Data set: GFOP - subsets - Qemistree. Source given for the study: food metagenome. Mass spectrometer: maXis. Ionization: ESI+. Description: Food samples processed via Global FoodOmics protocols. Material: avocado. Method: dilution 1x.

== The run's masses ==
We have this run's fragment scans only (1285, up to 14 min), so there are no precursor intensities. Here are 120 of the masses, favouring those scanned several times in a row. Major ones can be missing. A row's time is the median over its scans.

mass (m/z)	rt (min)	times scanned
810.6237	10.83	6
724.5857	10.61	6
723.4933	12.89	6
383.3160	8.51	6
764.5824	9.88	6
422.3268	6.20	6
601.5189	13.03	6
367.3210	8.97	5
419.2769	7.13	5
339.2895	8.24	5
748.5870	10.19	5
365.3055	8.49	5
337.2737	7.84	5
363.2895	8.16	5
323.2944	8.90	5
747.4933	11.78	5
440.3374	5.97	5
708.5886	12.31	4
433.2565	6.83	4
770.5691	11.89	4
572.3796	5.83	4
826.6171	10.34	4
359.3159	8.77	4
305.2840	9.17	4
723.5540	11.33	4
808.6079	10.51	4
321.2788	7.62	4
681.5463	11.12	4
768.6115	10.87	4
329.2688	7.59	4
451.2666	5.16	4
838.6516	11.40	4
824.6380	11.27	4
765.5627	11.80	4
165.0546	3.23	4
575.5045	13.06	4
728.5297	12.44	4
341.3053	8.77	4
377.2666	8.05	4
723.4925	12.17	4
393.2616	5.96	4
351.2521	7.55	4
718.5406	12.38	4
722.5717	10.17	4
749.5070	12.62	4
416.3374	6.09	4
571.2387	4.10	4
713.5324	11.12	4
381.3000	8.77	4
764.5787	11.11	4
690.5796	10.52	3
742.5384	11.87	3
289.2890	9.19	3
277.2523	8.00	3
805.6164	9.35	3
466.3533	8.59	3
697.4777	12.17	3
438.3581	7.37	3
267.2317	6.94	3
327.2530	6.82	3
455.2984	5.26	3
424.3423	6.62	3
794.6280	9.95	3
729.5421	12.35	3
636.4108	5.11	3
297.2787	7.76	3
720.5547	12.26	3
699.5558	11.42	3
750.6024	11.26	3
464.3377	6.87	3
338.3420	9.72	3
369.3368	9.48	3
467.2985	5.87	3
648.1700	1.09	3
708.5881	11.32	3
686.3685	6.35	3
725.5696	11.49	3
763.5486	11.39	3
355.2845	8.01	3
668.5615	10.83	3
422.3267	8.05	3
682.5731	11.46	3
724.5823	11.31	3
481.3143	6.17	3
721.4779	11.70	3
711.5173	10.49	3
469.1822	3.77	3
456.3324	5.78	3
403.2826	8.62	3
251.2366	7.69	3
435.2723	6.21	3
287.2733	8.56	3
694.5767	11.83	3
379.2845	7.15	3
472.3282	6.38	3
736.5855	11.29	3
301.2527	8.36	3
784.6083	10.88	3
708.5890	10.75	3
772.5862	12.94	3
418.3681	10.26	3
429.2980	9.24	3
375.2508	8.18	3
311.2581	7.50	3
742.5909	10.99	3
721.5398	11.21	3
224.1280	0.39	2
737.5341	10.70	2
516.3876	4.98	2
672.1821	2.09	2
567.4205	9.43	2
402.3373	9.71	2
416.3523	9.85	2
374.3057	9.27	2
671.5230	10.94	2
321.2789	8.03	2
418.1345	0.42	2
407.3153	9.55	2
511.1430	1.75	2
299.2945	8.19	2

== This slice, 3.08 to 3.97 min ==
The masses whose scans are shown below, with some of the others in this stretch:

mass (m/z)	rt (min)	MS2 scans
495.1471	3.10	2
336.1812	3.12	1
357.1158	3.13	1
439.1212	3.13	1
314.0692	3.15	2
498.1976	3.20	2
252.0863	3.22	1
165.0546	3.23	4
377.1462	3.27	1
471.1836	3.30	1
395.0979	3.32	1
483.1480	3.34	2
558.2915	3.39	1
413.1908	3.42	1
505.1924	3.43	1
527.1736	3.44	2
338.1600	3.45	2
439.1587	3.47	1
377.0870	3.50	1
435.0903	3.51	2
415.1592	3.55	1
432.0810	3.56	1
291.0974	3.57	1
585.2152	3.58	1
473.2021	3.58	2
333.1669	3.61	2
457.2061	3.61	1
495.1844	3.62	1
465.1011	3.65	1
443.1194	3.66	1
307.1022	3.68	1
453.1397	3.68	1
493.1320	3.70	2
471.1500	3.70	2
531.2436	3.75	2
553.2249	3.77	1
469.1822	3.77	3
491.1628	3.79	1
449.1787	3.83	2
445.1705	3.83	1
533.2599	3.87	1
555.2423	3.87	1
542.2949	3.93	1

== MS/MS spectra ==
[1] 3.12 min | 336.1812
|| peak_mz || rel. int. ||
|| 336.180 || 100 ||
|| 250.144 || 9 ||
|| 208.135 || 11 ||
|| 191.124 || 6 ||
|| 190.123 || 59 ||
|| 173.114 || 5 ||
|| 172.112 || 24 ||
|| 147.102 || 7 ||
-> Neutral losses: C6H10O4 to 190.123. By mass alone: 172.112 C12H14N+, 147.102 C7H15O3+. Tentative formulas, best first: C18H26NO5+, score 0.48.

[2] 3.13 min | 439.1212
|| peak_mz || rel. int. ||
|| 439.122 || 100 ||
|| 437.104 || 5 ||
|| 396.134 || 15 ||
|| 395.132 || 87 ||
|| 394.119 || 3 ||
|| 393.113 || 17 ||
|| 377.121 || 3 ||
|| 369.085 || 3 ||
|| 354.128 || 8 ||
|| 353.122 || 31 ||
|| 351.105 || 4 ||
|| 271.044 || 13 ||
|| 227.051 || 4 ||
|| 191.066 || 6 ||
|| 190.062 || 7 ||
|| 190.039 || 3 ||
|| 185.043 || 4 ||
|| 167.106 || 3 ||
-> Assigned ions: 395.132 C17H24NaO9+, 353.122 C15H22NaO8+, 351.105 C15H20NaO8+, 271.044 C11H11O8+, 185.043 C6H10NaO5+. Ion C18H24NaO11+, likely [M+Na]+ of C18H24O11; structure open. Confidence 0.94.

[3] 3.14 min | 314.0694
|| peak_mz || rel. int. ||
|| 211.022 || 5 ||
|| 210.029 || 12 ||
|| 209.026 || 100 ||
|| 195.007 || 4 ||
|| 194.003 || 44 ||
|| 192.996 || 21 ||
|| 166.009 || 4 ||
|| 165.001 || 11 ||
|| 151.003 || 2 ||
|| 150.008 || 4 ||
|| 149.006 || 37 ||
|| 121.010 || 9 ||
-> Assigned product ions: 209.026 C10H9O3S+, 192.996 C9H5O3S+, 165.001 C8H5O2S+, 149.006 C8H5OS+. The ion is C13H16NO6S+. Confidence 0.99.

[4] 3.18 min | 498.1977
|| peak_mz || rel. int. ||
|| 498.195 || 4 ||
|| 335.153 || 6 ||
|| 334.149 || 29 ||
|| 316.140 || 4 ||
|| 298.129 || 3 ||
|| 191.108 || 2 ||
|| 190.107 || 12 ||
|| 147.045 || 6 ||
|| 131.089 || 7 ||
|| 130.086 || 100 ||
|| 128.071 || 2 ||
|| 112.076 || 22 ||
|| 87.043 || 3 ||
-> Ion C23H32NO11+, likely [M+H]+ of C23H31NO11; structure open. Confidence 0.75.

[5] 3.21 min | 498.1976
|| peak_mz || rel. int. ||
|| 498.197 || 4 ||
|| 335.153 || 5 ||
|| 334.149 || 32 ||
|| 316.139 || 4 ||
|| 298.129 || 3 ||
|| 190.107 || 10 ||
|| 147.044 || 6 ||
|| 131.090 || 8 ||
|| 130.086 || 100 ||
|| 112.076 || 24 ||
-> Ion C23H32NO11+, likely [M+H]+ of C23H31NO11; structure open. Confidence 0.75.

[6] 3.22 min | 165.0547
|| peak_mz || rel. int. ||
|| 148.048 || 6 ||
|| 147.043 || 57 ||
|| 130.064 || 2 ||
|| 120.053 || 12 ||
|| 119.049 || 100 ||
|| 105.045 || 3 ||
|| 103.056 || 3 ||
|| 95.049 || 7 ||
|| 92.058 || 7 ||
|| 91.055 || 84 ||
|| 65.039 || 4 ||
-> Neutral losses: H2O to 147.043, CH2O2 to 119.049, C2H2O3 to 91.055. The ion is C9H9O3+. Confidence 0.98. Likely class: Cinnamic acids and derivatives. A better scan would help confirm this.

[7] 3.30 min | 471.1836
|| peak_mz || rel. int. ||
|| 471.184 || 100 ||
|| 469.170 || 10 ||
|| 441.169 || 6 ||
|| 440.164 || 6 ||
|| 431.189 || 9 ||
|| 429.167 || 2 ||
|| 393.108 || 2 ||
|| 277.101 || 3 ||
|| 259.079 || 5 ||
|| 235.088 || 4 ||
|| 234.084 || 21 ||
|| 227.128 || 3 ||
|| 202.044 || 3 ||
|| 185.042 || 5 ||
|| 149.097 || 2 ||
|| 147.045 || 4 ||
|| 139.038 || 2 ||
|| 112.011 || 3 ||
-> Ion formula probably C20H32NaO11+. The call may need more than this one scan.

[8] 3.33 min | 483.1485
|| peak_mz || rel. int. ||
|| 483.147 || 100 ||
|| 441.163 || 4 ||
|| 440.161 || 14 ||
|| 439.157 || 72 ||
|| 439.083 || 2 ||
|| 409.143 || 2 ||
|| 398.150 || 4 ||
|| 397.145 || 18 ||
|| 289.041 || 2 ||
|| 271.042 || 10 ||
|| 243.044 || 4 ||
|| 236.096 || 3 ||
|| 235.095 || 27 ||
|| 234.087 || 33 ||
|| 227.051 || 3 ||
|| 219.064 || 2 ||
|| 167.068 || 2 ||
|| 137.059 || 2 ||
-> Fragment formulas: 439.157 C19H28NaO10+, 235.095 C11H16NaO4+. Ion C20H28NaO12+, likely [M+Na]+ of C20H28O12; structure open. Confidence 0.97.
Possible structures for C20H28O12 [M+Na]+ (probability): 15% COc1cc(CCCO)cc(OC)c1OC1OC(COC(=O)CC(=O)O)C(O)C(O)C1O (in silico); 85% other

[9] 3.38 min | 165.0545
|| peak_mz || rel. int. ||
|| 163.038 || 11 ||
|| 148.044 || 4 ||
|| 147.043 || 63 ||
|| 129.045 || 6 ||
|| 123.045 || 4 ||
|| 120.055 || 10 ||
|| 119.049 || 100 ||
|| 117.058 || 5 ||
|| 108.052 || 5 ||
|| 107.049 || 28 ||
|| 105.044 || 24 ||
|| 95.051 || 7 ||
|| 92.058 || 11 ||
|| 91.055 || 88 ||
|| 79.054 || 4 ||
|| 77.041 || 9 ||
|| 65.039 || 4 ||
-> Assigned ions: 119.049 C8H7O+, 91.055 C7H7+. The ion is C9H9O3+. Confidence 1.00. Likely class: Cinnamic acids and derivatives.

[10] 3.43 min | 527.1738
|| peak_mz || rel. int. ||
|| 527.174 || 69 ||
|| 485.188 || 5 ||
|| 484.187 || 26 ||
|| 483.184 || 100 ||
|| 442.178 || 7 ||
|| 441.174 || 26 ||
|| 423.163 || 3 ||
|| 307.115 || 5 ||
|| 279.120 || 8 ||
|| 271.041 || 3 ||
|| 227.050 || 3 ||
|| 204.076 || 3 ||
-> Peaks explained: 483.184 C21H32NaO11+, 441.174 C19H30NaO10+, 307.115 C14H20NaO6+, 279.120 C13H20NaO5+. Ion C22H32NaO13+, likely [M+Na]+ of C22H32O13; structure open. Confidence 0.98.

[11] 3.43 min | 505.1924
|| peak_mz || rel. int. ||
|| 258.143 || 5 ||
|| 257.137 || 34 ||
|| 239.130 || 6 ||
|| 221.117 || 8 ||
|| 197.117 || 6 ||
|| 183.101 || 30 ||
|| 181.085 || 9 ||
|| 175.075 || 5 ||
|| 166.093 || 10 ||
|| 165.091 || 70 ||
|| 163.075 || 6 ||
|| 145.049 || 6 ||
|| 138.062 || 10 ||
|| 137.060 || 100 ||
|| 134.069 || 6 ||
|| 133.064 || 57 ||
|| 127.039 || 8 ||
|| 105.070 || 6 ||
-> Comes out with scan 10, and the two masses fit one molecule, C22H32O13, as [M+Na]+ there and [M+H]+ here. The ion is then C22H33O13+.
Possible structures for C22H32O13 [M+H]+ (probability): 18% COc1cc(CCCO)ccc1OC(CO)COC1OC(COC(=O)CC(=O)O)C(O)C(O)C1O (in silico); 82% other

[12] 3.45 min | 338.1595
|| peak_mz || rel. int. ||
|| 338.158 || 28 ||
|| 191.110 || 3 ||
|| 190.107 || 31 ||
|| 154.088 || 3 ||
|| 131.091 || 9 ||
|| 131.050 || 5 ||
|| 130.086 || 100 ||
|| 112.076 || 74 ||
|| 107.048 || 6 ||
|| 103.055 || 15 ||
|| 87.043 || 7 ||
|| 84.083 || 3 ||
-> Assigned product ions: 190.107 C8H16NO4+, 130.086 C6H12NO2+, 112.076 C6H10NO+. Ion formula probably C17H24NO6+. Confidence 0.57.

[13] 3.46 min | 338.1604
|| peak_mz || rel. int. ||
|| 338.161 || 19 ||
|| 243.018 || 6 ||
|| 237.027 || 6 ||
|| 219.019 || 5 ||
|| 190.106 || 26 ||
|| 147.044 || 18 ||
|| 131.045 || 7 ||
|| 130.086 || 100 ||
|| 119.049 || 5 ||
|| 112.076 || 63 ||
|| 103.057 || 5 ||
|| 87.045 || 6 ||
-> Fragment formulas: 147.044 C9H7O2+, 130.086 C6H12NO2+, 112.076 C6H10NO+. Ion formula probably C17H24NO6+. Confidence 0.57.

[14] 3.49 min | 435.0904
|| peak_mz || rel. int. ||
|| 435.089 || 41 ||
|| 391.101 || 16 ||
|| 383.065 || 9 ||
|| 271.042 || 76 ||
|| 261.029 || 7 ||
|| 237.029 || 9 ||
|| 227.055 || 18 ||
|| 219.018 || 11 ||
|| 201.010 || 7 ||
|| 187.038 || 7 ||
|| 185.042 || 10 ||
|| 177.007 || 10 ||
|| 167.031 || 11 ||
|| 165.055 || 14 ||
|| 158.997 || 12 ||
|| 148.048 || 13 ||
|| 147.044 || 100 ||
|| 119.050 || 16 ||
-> Assigned ions: 271.042 C9H12NaO8+, 227.055 C10H11O6+, 147.044 C9H7O2+, 119.050 C8H7O+. Ion C18H20NaO11+, likely [M+Na]+ of C18H20O11; structure open. Confidence 0.98.

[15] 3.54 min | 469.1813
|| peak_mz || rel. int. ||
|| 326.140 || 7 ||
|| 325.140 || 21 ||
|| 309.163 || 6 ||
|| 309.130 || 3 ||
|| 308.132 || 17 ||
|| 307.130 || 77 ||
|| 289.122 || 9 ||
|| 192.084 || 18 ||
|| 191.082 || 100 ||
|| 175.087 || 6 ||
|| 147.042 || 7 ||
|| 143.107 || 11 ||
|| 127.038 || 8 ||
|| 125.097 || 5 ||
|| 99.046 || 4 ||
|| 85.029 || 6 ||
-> Neutral losses: C6H10O5 to 307.130. Fragments: 325.140 C15H21N2O6+, 307.130 C15H19N2O5+, 191.082 C10H11N2O2+. Ion formula probably C21H29N2O10+. Confidence 0.85.

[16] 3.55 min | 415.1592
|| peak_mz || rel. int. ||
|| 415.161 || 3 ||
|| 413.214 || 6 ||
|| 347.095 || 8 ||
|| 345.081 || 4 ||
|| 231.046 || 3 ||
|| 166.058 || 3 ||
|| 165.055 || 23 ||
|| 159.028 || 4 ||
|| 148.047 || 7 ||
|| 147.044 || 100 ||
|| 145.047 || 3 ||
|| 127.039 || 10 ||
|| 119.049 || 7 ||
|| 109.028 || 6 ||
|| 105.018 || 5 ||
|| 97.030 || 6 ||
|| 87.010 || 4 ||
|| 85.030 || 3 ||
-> Assigned ions: 165.055 C9H9O3+, 147.044 C9H7O2+, 127.039 C6H7O3+. Ion C19H27O10+, likely [M+H]+ of C19H26O10; structure open. Confidence 0.82.

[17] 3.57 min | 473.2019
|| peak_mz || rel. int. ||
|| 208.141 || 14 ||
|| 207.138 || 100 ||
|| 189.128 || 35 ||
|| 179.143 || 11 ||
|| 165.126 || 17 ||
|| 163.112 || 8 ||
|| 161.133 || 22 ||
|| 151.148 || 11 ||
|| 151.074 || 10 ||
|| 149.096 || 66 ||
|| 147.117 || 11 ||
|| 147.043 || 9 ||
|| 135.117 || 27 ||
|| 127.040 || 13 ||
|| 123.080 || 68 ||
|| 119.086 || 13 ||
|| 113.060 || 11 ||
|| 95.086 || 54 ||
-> Fragment formulas: 207.138 C13H19O2+, 189.128 C13H17O+, 161.133 C12H17+, 149.096 C10H13O+, 123.080 C8H11O+, 95.086 C7H11+. The ion is C22H33O11+. Confidence 0.99.

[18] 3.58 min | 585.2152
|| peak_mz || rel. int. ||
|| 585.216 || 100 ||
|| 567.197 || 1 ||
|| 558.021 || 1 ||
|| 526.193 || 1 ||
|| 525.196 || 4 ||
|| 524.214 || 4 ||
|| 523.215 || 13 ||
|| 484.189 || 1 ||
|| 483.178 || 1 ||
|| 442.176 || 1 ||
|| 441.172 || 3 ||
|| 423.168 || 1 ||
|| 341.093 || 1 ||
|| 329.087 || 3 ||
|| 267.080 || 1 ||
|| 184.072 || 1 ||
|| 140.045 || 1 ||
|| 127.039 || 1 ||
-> Neutral losses: C2H4O2 to 525.196. By mass alone: 140.045 C5H6N3O2+, 127.039 C6H7O3+.

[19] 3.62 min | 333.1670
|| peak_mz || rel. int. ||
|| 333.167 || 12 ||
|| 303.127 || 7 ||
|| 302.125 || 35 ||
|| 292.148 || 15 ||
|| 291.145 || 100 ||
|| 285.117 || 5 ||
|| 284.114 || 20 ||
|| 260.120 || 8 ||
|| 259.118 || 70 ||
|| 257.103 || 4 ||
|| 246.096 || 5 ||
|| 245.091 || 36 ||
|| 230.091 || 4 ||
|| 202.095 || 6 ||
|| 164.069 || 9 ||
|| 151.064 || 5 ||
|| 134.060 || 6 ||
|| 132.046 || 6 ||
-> Neutral losses: CH5N to 302.125. Peaks explained: 302.125 C14H16N5O3+, 291.145 C14H19N4O3+, 284.114 C14H14N5O2+, 259.118 C13H15N4O2+. Ion C15H21N6O3+, likely [M+H]+ of C15H20N6O3; structure open. Confidence 0.71.

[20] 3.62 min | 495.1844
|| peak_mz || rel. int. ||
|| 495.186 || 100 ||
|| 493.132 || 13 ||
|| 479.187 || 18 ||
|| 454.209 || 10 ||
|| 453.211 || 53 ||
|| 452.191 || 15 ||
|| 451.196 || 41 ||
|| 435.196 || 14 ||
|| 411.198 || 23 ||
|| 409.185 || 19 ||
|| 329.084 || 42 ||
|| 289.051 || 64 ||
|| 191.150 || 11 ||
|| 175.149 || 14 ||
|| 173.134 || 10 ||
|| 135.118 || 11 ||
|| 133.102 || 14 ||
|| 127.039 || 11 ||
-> Neutral losses: CO2 to 451.196, C3H2O3 to 409.185. Fragments: 451.196 C21H32NaO9+, 329.084 C12H18NaO9+, 175.149 C13H19+, 133.102 C10H13+. Ion formula probably C22H32NaO11+. Confidence 0.60.

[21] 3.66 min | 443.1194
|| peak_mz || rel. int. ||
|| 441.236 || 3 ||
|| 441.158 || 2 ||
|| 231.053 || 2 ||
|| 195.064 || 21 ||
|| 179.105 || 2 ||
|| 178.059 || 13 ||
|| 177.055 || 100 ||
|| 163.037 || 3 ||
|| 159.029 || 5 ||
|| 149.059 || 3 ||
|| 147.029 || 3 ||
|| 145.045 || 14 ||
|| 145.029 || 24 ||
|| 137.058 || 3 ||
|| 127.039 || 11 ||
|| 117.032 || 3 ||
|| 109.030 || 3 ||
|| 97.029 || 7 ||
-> Ion formula probably C19H23O12+. Another ion of the same compound would help confirm this. Confidence 0.68.

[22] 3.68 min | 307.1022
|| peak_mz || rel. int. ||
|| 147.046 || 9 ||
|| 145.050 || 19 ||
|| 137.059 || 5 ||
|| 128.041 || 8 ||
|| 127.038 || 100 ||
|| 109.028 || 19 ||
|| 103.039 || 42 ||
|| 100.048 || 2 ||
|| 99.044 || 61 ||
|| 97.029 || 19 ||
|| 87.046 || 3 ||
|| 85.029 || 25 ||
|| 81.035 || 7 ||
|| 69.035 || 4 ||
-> Fragments: 145.050 C6H9O4+, 127.038 C6H7O3+, 103.039 C4H7O3+, 99.044 C5H7O2+, 97.029 C5H5O2+, 85.029 C4H5O2+. The ion is C12H19O9+. Confidence 1.00.

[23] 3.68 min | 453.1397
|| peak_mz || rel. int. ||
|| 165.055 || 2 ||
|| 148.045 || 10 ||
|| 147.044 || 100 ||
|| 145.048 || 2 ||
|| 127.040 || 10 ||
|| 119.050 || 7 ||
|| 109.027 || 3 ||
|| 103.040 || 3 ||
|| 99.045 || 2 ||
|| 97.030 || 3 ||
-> Fragments: 147.044 C9H7O2+, 127.040 C6H7O3+. The ion is C21H25O11+. Confidence 0.98.

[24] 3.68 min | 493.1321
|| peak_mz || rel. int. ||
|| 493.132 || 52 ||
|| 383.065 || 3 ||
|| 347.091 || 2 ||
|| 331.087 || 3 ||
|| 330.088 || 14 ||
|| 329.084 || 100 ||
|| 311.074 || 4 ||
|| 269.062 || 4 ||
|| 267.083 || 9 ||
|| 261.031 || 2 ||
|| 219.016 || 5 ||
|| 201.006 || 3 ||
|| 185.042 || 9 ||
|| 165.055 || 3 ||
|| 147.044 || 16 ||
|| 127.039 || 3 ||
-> Ion C21H26NaO12+, likely [M+Na]+ of C21H26O12; structure open. Confidence 0.96.
Possible structures for C21H26O12 [M+Na]+ (probability): 7% CC(O)(CC(=O)O)CC(=O)OCC1OC(OC(=O)C=Cc2ccc(O)cc2)C(O)C(O)C1O (in silico); 4% CC(O)(CC(=O)O)CC(=O)OCC1OC(Oc2ccc(C=CC(=O)O)cc2)C(O)C(O)C1O (in silico); 89% other

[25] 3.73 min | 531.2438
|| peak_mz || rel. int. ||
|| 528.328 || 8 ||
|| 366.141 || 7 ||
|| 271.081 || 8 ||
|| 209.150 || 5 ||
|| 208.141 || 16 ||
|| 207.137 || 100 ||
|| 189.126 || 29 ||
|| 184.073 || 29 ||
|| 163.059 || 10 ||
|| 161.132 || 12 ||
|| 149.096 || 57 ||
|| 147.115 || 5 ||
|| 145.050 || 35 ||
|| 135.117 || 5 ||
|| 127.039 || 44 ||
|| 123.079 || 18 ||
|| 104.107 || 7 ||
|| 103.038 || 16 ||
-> Neutral losses: C12H20O10 to 207.137. Assigned ions: 207.137 C13H19O2+, 149.096 C10H13O+, 145.050 C6H9O4+, 127.039 C6H7O3+. Ion C25H39O12+, likely [M+H]+ of C25H38O12; structure open. Confidence 0.76.

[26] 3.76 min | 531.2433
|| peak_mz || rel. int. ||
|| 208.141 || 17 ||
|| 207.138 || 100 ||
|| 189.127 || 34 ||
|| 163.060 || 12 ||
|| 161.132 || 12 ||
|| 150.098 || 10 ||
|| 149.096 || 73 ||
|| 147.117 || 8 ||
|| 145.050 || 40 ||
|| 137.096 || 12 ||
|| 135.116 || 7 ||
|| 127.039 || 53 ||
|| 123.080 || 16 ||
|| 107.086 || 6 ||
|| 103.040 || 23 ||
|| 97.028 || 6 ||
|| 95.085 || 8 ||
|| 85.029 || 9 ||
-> Neutral losses: C12H20O10 to 207.138. Assigned product ions: 207.138 C13H19O2+, 189.127 C13H17O+, 149.096 C10H13O+, 145.050 C6H9O4+, 127.039 C6H7O3+, 103.040 C4H7O3+. Ion C25H39O12+, likely [M+H]+ of C25H38O12; structure open. Confidence 0.79.

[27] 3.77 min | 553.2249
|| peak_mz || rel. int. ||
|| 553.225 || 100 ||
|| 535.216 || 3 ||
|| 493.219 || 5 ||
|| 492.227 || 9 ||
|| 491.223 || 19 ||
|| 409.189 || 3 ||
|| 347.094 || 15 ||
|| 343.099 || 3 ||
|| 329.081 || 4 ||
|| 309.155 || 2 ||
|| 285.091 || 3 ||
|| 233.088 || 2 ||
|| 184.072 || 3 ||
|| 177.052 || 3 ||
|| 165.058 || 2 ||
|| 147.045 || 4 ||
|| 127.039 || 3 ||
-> Elutes with scan 25, and together they fit one molecule, C25H38O12, as [M+H]+ there and [M+Na]+ here. So this ion is probably C25H38NaO12+.

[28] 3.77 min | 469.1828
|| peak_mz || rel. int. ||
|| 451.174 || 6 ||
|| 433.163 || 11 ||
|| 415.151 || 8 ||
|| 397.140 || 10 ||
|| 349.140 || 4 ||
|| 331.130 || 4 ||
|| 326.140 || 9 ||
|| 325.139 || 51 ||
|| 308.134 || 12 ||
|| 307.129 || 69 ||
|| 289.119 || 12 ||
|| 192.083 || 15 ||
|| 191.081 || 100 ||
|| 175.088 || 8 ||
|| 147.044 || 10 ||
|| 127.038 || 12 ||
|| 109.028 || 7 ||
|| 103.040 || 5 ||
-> Neutral losses: 2 H2O to 433.163, C6H12O6 to 289.119. Assigned product ions: 325.139 C15H21N2O6+, 307.129 C15H19N2O5+, 191.081 C10H11N2O2+. Ion formula probably C21H29N2O10+. Confidence 0.85.

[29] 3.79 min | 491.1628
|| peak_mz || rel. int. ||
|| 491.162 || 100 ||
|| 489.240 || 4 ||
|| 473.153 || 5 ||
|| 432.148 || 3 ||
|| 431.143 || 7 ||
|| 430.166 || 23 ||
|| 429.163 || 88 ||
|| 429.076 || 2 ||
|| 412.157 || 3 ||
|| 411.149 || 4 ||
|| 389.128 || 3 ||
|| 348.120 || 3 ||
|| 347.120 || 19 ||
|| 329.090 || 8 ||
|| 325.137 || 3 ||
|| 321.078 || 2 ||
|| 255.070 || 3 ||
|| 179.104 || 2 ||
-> Ion formula probably C21H28N2NaO10+. Another ion of the same compound would help confirm this. Confidence 0.83.

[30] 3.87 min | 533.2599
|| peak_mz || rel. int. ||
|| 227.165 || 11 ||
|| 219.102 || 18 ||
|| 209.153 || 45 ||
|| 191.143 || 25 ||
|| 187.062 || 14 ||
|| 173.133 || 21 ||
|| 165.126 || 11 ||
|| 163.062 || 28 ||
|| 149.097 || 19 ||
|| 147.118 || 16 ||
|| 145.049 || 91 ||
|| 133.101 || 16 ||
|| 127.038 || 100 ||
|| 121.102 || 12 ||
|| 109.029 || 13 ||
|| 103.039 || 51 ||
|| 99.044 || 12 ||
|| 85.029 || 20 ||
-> Neutral losses: C12H20O10 to 209.153. Peaks explained: 209.153 C13H21O2+, 191.143 C13H19O+, 145.049 C6H9O4+, 103.039 C4H7O3+. Ion C25H41O12+, likely [M+H]+ of C25H40O12; structure open. Confidence 0.95. Likely class: Saccharolipids.

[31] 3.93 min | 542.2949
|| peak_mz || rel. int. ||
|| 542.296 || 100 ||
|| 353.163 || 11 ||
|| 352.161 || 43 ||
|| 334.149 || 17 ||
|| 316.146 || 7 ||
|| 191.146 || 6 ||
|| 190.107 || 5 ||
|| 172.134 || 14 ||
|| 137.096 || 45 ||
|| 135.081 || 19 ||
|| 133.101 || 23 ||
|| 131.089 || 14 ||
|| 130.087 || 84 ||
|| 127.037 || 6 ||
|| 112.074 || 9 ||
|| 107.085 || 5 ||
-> By mass alone: 137.096 C9H13O+, 135.081 C9H11O+, 130.087 C6H12NO2+, 107.085 C8H11+.

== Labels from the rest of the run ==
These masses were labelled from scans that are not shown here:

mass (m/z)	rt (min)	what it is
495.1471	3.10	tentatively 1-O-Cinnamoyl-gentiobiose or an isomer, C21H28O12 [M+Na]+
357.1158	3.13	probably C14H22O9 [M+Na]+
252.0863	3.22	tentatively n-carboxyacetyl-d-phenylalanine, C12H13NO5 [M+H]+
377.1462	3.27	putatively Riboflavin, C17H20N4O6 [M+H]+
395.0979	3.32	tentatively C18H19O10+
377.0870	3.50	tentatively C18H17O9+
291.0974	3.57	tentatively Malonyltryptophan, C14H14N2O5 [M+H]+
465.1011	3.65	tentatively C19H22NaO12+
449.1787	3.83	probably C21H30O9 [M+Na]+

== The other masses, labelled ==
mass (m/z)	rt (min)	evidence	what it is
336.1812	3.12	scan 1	unlabelled
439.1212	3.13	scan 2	probably C18H24O11 [M+Na]+
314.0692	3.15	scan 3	C13H16NO6S+
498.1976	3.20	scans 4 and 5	probably C23H31NO11 [M+H]+
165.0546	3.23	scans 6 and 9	probably C9H9O3+
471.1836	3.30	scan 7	tentatively C20H32NaO11+
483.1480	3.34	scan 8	probably C20H28O12 [M+Na]+
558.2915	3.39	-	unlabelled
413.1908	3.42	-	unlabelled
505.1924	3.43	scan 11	probably C22H32O13 [M+H]+
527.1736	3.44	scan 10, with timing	probably [M+Na]+ of the molecule that gives 505.1924 (C22H32O13)
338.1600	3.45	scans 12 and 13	tentatively C17H24NO6+
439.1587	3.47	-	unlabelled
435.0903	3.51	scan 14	probably C18H20O11 [M+Na]+
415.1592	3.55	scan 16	probably C19H26O10 [M+H]+
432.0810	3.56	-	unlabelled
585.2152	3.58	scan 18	unlabelled
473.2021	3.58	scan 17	C22H33O11+
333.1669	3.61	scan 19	probably C15H20N6O3 [M+H]+
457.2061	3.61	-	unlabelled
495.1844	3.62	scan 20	tentatively C22H32NaO11+
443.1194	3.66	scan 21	tentatively C19H23O12+
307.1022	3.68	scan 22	C12H19O9+
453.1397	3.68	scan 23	C21H25O11+
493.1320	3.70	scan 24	probably C21H26O12 [M+Na]+
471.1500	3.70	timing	probably [M+H]+ of the molecule that gives 493.1320 (C21H26O12)
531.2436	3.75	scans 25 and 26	probably C25H38O12 [M+H]+
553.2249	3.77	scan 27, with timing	probably [M+Na]+ of the molecule that gives 531.2436 (C25H38O12)
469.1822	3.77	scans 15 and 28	tentatively C21H29N2O10+
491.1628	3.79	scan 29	tentatively C21H28N2NaO10+
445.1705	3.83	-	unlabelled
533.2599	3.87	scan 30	probably C25H40O12 [M+H]+
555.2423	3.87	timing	probably [M+Na]+ of the molecule that gives 533.2599 (C25H40O12)
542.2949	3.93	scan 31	unlabelled

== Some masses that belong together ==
- At 3.43 min, 2 masses probably come from one molecule, C22H32O13: 505.1924 [M+H]+ and 527.1736 [M+Na]+.
- At 3.70 min, 2 masses probably come from one molecule, C21H26O12: 493.1320 [M+Na]+ and 471.1500 [M+H]+.
- At 3.75 min, 2 masses probably come from one molecule, C25H38O12: 531.2436 [M+H]+ and 553.2249 [M+Na]+.
- At 3.87 min, 2 masses probably come from one molecule, C25H40O12: 533.2599 [M+H]+ and 555.2423 [M+Na]+.